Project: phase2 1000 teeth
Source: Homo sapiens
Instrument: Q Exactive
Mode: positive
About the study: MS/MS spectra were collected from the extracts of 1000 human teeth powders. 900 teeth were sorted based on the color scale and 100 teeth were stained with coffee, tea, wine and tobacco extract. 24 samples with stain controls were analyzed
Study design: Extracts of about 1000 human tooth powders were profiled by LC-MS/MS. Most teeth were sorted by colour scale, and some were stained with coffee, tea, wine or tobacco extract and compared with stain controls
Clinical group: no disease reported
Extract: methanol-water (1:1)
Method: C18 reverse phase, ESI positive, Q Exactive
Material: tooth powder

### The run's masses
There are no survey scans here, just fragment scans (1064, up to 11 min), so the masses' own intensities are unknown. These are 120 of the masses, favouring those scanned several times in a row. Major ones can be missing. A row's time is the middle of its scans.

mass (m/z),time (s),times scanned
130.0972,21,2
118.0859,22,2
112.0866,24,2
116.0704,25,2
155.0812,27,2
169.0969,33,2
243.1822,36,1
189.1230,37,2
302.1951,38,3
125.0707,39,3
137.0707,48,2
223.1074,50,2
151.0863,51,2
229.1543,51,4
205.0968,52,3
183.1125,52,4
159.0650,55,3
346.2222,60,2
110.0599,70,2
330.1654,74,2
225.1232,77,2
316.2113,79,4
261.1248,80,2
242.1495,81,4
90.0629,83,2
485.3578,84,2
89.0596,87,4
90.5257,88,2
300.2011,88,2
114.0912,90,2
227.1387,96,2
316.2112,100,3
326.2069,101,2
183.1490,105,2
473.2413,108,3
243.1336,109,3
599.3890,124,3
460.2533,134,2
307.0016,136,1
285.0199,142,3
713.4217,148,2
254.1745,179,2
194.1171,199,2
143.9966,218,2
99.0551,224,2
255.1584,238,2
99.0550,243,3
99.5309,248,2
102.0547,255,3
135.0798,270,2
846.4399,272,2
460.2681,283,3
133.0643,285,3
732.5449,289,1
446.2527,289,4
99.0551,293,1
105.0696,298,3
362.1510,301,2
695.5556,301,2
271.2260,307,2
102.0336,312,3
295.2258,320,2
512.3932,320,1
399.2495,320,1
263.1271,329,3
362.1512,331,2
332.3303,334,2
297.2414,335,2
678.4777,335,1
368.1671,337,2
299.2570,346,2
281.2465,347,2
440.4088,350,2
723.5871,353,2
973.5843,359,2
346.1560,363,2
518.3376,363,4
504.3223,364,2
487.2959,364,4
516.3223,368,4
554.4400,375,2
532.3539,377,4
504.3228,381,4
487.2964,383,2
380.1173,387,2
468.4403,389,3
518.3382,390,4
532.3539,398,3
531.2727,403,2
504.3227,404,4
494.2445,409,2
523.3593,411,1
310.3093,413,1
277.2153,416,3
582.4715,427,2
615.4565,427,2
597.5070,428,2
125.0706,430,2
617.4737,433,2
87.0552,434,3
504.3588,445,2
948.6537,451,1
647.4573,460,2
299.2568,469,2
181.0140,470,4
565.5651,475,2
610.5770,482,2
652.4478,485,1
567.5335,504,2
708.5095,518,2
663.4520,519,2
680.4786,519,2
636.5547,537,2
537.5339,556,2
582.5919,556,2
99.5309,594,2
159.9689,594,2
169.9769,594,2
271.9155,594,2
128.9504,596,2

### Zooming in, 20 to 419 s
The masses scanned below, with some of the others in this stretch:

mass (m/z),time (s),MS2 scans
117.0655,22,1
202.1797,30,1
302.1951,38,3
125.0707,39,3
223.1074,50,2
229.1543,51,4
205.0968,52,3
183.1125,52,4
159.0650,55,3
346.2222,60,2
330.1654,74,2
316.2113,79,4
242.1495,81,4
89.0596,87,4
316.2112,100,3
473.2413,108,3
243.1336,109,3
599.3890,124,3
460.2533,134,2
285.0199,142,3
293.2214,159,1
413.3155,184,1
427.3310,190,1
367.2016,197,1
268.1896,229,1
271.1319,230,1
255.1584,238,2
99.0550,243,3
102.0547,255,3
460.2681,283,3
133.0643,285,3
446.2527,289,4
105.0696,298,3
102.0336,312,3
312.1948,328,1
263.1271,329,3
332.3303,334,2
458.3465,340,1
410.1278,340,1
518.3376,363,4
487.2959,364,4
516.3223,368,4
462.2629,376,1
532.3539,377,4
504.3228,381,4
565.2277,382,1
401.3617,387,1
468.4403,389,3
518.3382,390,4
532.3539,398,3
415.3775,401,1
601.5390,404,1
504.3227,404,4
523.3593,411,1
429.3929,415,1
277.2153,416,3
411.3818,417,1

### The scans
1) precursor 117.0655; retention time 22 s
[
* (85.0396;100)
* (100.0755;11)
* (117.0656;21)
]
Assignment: C4H9N2O2+; most likely C4H8N2O2 as [M+H]+. No structure assigned. Confidence 0.98.
Ranked candidates for C4H8N2O2 [M+H]+: 4-methoxyimidazolidin-2-one, COC1CNC(=O)N1 0.07; methyl 3-amino-3-iminopropanoate, COC(=O)CC(=N)N 0.05; other 0.88
Annotated peaks: 117.0656 = precursor; 85.0396 = C3H5N2O+ (loss of CH4O)

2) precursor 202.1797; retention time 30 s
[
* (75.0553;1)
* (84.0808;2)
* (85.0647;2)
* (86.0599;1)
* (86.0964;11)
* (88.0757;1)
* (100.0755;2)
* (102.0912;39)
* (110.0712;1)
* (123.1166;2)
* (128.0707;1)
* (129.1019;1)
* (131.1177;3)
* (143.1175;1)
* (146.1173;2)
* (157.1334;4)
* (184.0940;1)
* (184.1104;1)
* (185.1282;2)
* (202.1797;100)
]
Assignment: C11H24NO2+; most likely C11H23NO2 as [M+H]+. No structure assigned. Confidence 0.84.
Ranked candidates for C11H23NO2 [M+H]+: 4-Hydroxy-1-(2-hydroxyethyl)-2,2,6,6-tetramethylpiperidine, CC1(C)CC(O)CC(C)(C)N1CCO 0.20; other 0.80
Annotated peaks: 202.1797 = precursor; 146.1173 = C7H16NO2+ (loss of C4H8); 123.1166 = C9H15+; 102.0912 = C5H12NO+; 100.0755 = C5H10NO+; 86.0964 = C5H12N+; 85.0647 = C5H9O+; 84.0808 = C5H10N+

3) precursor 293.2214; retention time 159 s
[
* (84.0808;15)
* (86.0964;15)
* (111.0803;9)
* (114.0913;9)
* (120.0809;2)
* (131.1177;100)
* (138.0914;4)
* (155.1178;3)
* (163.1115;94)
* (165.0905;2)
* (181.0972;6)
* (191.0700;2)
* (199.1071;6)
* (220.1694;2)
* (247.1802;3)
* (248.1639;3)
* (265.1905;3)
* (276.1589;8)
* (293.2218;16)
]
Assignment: C17H29N2O2+; most likely C17H28N2O2 as [M+H]+. No structure assigned. Confidence 0.88.
Annotated peaks: 293.2218 = precursor; 181.0972 = C9H13N2O2+; 163.1115 = C11H15O+; 131.1177 = C6H15N2O+; 114.0913 = C6H12NO+; 111.0803 = C7H11O+; 86.0964 = C5H12N+; 84.0808 = C5H10N+

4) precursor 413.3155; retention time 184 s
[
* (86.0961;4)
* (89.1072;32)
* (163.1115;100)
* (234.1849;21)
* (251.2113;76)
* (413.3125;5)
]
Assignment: C26H41N2O2+; most likely C26H40N2O2 as [M+H]+. No structure assigned. Confidence 1.00. Class: Benzene and substituted derivatives.
Annotated peaks: 413.3125 = precursor; 251.2113 = C15H27N2O+; 234.1849 = C15H24NO+; 163.1115 = C11H15O+; 89.1072 = C4H13N2+

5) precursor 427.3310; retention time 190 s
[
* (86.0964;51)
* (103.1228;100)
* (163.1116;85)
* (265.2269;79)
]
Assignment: C27H43N2O2+; most likely C27H42N2O2 as [M+H]+. No structure assigned. Confidence 0.78. Class: Benzene and substituted derivatives.
Annotated peaks: 265.2269 = C16H29N2O+; 163.1116 = C11H15O+; 103.1228 = C5H15N2+; 86.0964 = C5H12N+

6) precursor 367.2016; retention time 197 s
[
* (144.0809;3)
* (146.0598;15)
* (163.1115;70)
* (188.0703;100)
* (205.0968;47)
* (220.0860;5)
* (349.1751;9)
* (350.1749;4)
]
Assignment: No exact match. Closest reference: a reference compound, O=C(O)C(Cc1c[nH]c2ccccc12)NCc1ccccc1O ([M+H]+ 311.1390), shifted by +56.0626 (+C4H8). That gives C22H26N2O3 ([M+H]+).
Annotated peaks: 350.1749 = C22H24NO3+ (loss of NH3); 205.0968 = C11H13N2O2+; 188.0703 = C11H10NO2+; 163.1115 = C11H15O+; 146.0598 = C9H8NO+; 144.0809 = C10H10N+

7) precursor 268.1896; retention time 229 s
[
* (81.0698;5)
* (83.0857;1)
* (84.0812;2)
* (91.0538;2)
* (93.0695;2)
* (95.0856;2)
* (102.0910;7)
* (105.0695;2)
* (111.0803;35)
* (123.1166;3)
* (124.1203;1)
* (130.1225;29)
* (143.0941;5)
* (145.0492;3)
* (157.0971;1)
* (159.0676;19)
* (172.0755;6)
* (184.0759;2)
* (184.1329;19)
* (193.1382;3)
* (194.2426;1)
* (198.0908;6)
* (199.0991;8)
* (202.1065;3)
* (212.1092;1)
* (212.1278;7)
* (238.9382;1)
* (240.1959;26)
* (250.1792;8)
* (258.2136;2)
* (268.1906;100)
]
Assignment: Best ion formula, uncertain: C15H26NO3+. Confidence 0.75.
Annotated peaks: 268.1906 = precursor; 250.1792 = C15H24NO2+ (loss of H2O); 240.1959 = C14H26NO2+ (loss of CO); 212.1278 = C11H18NO3+ (loss of C4H8); 184.1329 = C10H18NO2+ (loss of C5H8O); 130.1225 = C7H16NO+; 123.1166 = C9H15+; 111.0803 = C7H11O+; 105.0695 = C8H9+; 102.0910 = C5H12NO+; 95.0856 = C7H11+; 93.0695 = C7H9+; 91.0538 = C7H7+; 84.0812 = C5H10N+; 81.0698 = C6H9+

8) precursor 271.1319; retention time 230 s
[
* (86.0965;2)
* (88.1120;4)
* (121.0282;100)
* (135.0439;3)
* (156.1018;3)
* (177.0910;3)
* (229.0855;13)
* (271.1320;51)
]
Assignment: The ion is C17H19O3+. Confidence 0.99. Class: Benzene and substituted derivatives.
Annotated peaks: 271.1320 = precursor; 229.0855 = C14H13O3+ (loss of C3H6); 121.0282 = C7H5O2+

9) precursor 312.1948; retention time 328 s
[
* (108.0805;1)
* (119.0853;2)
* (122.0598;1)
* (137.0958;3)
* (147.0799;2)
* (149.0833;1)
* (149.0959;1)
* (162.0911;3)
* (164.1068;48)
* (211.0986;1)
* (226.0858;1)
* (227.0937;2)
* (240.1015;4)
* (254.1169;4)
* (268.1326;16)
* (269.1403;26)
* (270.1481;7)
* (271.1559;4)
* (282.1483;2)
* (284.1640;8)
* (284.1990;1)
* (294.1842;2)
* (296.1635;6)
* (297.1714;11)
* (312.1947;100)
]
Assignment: Tentatively CC1=CC(=O)C(C(C)C)=CC1=Nc1cc(C(C)C)c(O)cc1C or a related isomer (C20H25NO2, [M+H]+). Confidence 0.51.
Ranked candidates for C20H25NO2 [M+H]+: CC1=CC(=O)C(C(C)C)=CC1=Nc1cc(C(C)C)c(O)cc1C 0.41; other 0.59
Annotated peaks: 312.1947 = precursor; 297.1714 = C19H23NO2+•; 296.1635 = C19H22NO2+ (loss of CH4); 284.1640 = C18H22NO2+ (loss of C2H4); 282.1483 = C18H20NO2+ (loss of C2H6); 270.1481 = C17H20NO2+ (loss of C3H6); 269.1403 = C17H19NO2+•; 268.1326 = C17H18NO2+ (loss of C3H8); 254.1169 = C16H16NO2+ (loss of C4H10); 240.1015 = C15H14NO2+ (loss of C5H12); 164.1068 = C10H14NO+; 162.0911 = C10H12NO+; 147.0799 = C10H11O+; 137.0958 = C9H13O+

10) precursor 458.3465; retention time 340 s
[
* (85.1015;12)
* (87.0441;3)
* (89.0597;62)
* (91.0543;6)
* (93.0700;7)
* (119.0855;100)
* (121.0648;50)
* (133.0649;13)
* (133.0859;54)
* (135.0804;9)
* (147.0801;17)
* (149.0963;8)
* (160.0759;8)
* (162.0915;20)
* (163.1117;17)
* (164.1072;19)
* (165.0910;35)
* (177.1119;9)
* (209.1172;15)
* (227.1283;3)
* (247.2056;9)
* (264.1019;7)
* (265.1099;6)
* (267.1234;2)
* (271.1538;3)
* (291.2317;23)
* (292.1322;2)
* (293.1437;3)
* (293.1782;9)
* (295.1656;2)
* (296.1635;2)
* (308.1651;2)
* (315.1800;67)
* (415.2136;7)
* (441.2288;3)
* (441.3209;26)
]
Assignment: The ion is C25H48NO6+. Confidence 1.00. Class: Benzene and substituted derivatives.
Annotated peaks: 441.3209 = C25H45O6+ (loss of NH3); 315.1800 = C16H27O6+; 247.2056 = C17H27O+; 209.1172 = C12H17O3+; 165.0910 = C10H13O2+; 164.1072 = C10H14NO+; 163.1117 = C11H15O+; 162.0915 = C10H12NO+; 160.0759 = C10H10NO+; 149.0963 = C10H13O+; 147.0801 = C10H11O+; 135.0804 = C9H11O+; 133.0649 = C9H9O+; 121.0648 = C8H9O+; 119.0855 = C9H11+; 93.0700 = C7H9+; 91.0543 = C7H7+; 85.1015 = C6H13+

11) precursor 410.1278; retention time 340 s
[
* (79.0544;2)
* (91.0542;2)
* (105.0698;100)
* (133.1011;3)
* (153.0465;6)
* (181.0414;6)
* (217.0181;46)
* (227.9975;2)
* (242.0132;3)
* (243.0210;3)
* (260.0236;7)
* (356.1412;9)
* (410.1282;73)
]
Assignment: The ion is C21H26Cl2NO3+. Confidence 0.93.
Annotated peaks: 410.1282 = precursor; 356.1412 = C21H23ClNO2+; 260.0236 = C11H12Cl2NO2+; 217.0181 = C10H11Cl2O+; 181.0414 = C10H10ClO+; 153.0465 = C9H10Cl+; 105.0698 = C8H9+

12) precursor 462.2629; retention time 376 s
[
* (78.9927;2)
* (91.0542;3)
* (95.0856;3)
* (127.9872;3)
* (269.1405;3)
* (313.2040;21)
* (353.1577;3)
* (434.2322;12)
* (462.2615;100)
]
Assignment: Mass differences fit C2H4 to 434.2322. Ranked ion formulas (unconfirmed): C29H36NO4+, score 0.87. Top candidate: [M+H]+ of C29H35NO4. Under C29H36NO4+: assigned product ions: 434.2322 C27H32NO4+, 95.0856 C7H11+, 91.0542 C7H7+. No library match.

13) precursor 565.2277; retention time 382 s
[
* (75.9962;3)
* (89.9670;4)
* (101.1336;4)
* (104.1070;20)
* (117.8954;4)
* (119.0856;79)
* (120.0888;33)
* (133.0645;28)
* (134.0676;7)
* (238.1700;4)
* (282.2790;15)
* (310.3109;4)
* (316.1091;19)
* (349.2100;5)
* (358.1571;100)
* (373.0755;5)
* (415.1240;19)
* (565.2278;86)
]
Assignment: Small ions: 119.0856 C9H11+, 104.1070 C5H14NO+. Possible markers: 104.1070 (choline). Formula: undetermined. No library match.

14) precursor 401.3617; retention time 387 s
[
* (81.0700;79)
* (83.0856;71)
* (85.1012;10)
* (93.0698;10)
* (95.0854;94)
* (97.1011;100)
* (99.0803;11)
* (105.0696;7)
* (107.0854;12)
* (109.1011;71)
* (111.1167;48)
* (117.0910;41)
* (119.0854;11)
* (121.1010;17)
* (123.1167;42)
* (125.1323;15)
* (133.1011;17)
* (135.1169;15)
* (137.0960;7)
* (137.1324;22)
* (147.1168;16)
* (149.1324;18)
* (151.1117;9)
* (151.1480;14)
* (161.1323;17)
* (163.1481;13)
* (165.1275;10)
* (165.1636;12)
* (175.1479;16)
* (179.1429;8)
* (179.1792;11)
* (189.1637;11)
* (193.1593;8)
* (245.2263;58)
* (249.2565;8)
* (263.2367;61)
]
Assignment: C24H49O4+; most likely C24H48O4 as [M+H]+. No structure assigned. Confidence 0.78. Class: Fatty Acyls.
Annotated peaks: 193.1593 = C13H21O+; 189.1637 = C14H21+; 179.1792 = C13H23+; 179.1429 = C12H19O+; 175.1479 = C13H19+; 165.1636 = C12H21+; 165.1275 = C11H17O+; 163.1481 = C12H19+; 161.1323 = C12H17+; 151.1480 = C11H19+; 151.1117 = C10H15O+; 149.1324 = C11H17+; 147.1168 = C11H15+; 137.1324 = C10H17+; 137.0960 = C9H13O+; 135.1169 = C10H15+; 133.1011 = C10H13+; 125.1323 = C9H17+; 123.1167 = C9H15+; 121.1010 = C9H13+; 119.0854 = C9H11+; 117.0910 = C6H13O2+; 111.1167 = C8H15+; 109.1011 = C8H13+; 107.0854 = C8H11+; 105.0696 = C8H9+; 99.0803 = C6H11O+; 97.1011 = C7H13+; 95.0854 = C7H11+; 93.0698 = C7H9+; 85.1012 = C6H13+; 83.0856 = C6H11+; 81.0700 = C6H9+

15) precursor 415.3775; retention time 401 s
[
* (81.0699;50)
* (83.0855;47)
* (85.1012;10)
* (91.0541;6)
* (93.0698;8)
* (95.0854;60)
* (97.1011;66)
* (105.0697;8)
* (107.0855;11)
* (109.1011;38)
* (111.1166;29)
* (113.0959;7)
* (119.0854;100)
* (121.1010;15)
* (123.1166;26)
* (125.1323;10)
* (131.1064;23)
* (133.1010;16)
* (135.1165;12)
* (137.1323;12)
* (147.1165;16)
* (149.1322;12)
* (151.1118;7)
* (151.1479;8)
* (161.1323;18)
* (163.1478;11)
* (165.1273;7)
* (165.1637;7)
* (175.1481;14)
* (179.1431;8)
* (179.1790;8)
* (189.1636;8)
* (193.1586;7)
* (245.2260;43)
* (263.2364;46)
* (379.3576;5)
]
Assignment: C25H51O4+; most likely C25H50O4 as [M+H]+. No structure assigned. Confidence 0.91.
Annotated peaks: 379.3576 = C25H47O2+ (loss of 2 H2O); 193.1586 = C13H21O+; 189.1636 = C14H21+; 179.1790 = C13H23+; 179.1431 = C12H19O+; 175.1481 = C13H19+; 165.1637 = C12H21+; 165.1273 = C11H17O+; 163.1478 = C12H19+; 161.1323 = C12H17+; 151.1479 = C11H19+; 151.1118 = C10H15O+; 149.1322 = C11H17+; 147.1165 = C11H15+; 137.1323 = C10H17+; 135.1165 = C10H15+; 133.1010 = C10H13+; 131.1064 = C7H15O2+; 125.1323 = C9H17+; 123.1166 = C9H15+; 121.1010 = C9H13+; 119.0854 = C9H11+; 113.0959 = C7H13O+; 111.1166 = C8H15+; 109.1011 = C8H13+; 107.0855 = C8H11+; 105.0697 = C8H9+; 97.1011 = C7H13+; 95.0854 = C7H11+; 93.0698 = C7H9+; 91.0541 = C7H7+; 85.1012 = C6H13+; 83.0855 = C6H11+; 81.0699 = C6H9+

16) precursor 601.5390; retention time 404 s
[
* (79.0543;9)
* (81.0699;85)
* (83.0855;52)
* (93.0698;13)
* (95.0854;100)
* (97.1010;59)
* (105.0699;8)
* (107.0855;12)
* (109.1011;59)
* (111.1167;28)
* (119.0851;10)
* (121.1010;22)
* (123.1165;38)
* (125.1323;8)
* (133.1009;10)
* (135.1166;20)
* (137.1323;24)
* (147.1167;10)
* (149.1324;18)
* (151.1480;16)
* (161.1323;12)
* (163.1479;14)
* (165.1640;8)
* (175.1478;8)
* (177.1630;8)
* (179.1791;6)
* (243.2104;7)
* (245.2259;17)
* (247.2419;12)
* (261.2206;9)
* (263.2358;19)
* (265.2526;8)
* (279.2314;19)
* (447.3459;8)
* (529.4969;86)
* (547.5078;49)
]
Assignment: C36H73O6+; most likely C36H72O6 as [M+H]+. No structure assigned. Confidence 0.99.
Annotated peaks: 547.5078 = C36H67O3+ (loss of 3 H2O); 529.4969 = C36H65O2+; 279.2314 = C18H31O2+; 265.2526 = C18H33O+; 263.2358 = C18H31O+; 261.2206 = C18H29O+; 247.2419 = C18H31+; 245.2259 = C18H29+; 243.2104 = C18H27+; 179.1791 = C13H23+; 177.1630 = C13H21+; 175.1478 = C13H19+; 165.1640 = C12H21+; 163.1479 = C12H19+; 161.1323 = C12H17+; 151.1480 = C11H19+; 149.1324 = C11H17+; 147.1167 = C11H15+; 137.1323 = C10H17+; 135.1166 = C10H15+; 133.1009 = C10H13+; 125.1323 = C9H17+; 123.1165 = C9H15+; 121.1010 = C9H13+; 119.0851 = C9H11+; 111.1167 = C8H15+; 109.1011 = C8H13+; 107.0855 = C8H11+; 105.0699 = C8H9+; 97.1010 = C7H13+; 95.0854 = C7H11+; 93.0698 = C7H9+; 83.0855 = C6H11+; 81.0699 = C6H9+; 79.0543 = C6H7+

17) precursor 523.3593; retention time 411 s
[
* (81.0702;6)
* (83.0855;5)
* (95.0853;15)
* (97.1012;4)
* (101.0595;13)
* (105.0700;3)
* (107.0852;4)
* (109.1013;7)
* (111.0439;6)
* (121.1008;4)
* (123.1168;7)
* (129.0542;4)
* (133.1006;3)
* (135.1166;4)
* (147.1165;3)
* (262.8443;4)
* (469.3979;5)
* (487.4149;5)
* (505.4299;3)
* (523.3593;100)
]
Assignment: Best ion formula, uncertain: C28H52NaO7+.
Annotated peaks: 523.3593 = precursor; 147.1165 = C11H15+; 135.1166 = C10H15+; 133.1006 = C10H13+; 129.0542 = C6H9O3+; 123.1168 = C9H15+; 121.1008 = C9H13+; 111.0439 = C6H7O2+; 109.1013 = C8H13+; 107.0852 = C8H11+; 105.0700 = C8H9+; 101.0595 = C5H9O2+; 97.1012 = C7H13+; 95.0853 = C7H11+; 83.0855 = C6H11+; 81.0702 = C6H9+

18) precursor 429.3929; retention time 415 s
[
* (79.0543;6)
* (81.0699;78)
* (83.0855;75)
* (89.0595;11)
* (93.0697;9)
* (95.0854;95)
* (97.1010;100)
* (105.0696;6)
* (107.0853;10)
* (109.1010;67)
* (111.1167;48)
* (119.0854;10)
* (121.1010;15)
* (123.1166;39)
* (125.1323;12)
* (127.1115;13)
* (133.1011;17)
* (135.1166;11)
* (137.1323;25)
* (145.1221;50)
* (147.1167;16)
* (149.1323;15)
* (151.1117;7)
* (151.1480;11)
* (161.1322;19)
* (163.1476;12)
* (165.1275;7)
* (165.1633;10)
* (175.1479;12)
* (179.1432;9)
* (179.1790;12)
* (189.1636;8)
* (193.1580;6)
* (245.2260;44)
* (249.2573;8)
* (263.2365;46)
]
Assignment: C26H53O4+; most likely C26H52O4 as [M+H]+. No structure assigned. Confidence 0.98. Class: Fatty Acyls.
Annotated peaks: 193.1580 = C13H21O+; 189.1636 = C14H21+; 179.1790 = C13H23+; 179.1432 = C12H19O+; 175.1479 = C13H19+; 165.1633 = C12H21+; 165.1275 = C11H17O+; 163.1476 = C12H19+; 161.1322 = C12H17+; 151.1480 = C11H19+; 151.1117 = C10H15O+; 149.1323 = C11H17+; 147.1167 = C11H15+; 145.1221 = C8H17O2+; 137.1323 = C10H17+; 135.1166 = C10H15+; 133.1011 = C10H13+; 127.1115 = C8H15O+; 125.1323 = C9H17+; 123.1166 = C9H15+; 121.1010 = C9H13+; 119.0854 = C9H11+; 111.1167 = C8H15+; 109.1010 = C8H13+; 107.0853 = C8H11+; 105.0696 = C8H9+; 97.1010 = C7H13+; 95.0854 = C7H11+; 93.0697 = C7H9+; 83.0855 = C6H11+; 81.0699 = C6H9+; 79.0543 = C6H7+

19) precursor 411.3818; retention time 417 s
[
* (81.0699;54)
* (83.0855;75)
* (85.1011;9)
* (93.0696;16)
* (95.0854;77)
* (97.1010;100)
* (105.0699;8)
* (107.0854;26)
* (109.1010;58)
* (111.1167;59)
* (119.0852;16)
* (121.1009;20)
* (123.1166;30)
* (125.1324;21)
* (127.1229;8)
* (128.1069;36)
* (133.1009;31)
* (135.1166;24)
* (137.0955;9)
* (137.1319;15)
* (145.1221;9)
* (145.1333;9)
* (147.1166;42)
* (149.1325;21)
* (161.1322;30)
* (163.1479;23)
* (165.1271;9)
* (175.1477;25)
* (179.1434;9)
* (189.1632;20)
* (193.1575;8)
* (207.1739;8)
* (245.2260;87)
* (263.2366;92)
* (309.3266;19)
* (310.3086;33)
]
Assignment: Appears at about the same time as scan 18, and together they fit one molecule, C26H52O4, as [M+H]+ there and [M+H-H2O]+ here. So this ion is probably C26H51O3+.
Annotated peaks: 207.1739 = C14H23O+; 193.1575 = C13H21O+; 189.1632 = C14H21+; 179.1434 = C12H19O+; 175.1477 = C13H19+; 165.1271 = C11H17O+; 163.1479 = C12H19+; 161.1322 = C12H17+; 149.1325 = C11H17+; 147.1166 = C11H15+; 145.1221 = C8H17O2+; 137.1319 = C10H17+; 137.0955 = C9H13O+; 135.1166 = C10H15+; 133.1009 = C10H13+; 125.1324 = C9H17+; 123.1166 = C9H15+; 121.1009 = C9H13+; 119.0852 = C9H11+; 111.1167 = C8H15+; 109.1010 = C8H13+; 107.0854 = C8H11+; 105.0699 = C8H9+; 97.1010 = C7H13+; 95.0854 = C7H11+; 93.0696 = C7H9+; 85.1011 = C6H13+; 83.0855 = C6H11+; 81.0699 = C6H9+

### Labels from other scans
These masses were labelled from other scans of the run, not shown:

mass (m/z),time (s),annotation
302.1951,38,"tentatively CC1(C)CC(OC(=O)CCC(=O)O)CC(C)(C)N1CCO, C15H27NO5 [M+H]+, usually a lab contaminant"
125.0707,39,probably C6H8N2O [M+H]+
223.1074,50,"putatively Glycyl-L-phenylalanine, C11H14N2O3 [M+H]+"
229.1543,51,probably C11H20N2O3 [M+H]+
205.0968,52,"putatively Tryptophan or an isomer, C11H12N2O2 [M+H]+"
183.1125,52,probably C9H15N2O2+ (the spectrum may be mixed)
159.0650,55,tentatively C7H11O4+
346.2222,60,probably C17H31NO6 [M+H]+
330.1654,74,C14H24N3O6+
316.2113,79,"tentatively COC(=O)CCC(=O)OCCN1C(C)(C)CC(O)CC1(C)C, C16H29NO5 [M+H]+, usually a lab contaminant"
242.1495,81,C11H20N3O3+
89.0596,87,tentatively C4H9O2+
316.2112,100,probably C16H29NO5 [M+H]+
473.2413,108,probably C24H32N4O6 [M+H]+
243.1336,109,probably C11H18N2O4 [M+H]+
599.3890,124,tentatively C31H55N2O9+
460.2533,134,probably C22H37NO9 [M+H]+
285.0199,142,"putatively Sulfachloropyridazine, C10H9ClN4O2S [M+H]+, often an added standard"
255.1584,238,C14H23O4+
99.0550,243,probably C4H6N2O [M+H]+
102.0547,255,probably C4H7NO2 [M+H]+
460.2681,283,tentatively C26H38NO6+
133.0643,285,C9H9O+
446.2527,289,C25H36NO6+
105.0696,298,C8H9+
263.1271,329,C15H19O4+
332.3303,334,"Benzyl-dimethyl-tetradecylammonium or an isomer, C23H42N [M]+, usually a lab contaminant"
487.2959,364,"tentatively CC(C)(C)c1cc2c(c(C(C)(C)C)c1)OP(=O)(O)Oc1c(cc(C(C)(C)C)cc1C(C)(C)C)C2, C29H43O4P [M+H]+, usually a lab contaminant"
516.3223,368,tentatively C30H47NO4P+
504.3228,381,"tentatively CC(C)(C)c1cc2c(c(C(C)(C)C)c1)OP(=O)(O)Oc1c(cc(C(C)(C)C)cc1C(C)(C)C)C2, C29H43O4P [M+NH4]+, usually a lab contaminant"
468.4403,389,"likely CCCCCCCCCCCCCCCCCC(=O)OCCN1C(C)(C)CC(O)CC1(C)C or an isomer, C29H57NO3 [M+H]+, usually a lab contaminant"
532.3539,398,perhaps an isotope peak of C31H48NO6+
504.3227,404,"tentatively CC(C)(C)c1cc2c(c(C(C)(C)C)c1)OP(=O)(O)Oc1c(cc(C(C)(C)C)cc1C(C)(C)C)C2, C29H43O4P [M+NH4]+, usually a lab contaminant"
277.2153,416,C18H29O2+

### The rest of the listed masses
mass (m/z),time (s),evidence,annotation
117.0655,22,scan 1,probably C4H8N2O2 [M+H]+
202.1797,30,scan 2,probably C11H23NO2 [M+H]+
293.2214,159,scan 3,probably C17H28N2O2 [M+H]+
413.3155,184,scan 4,probably C26H40N2O2 [M+H]+
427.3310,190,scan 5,probably C27H42N2O2 [M+H]+
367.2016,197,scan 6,probably C22H26N2O3 [M+H]+
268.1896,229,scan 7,tentatively C15H26NO3+
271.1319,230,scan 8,C17H19O3+
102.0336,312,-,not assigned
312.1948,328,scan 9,"tentatively CC1=CC(=O)C(C(C)C)=CC1=Nc1cc(C(C)C)c(O)cc1C or an isomer, C20H25NO2 [M+H]+"
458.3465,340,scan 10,"C25H48NO6+, in a PEG-type series, so probably a contaminant"
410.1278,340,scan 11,C21H26Cl2NO3+
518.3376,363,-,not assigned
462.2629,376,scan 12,not assigned
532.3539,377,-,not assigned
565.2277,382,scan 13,not assigned
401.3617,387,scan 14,probably C24H48O4 [M+H]+
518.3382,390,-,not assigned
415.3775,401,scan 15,probably C25H50O4 [M+H]+
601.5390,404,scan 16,probably C36H72O6 [M+H]+
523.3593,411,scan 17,tentatively C28H52NaO7+
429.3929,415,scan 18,probably C26H52O4 [M+H]+
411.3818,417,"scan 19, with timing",probably [M+H-H2O]+ of the molecule that gives 429.3929 (C26H52O4)

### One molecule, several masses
- At 415 s, 2 masses probably come from one molecule, C26H52O4: 429.3929 [M+H]+ and 411.3818 [M+H-H2O]+.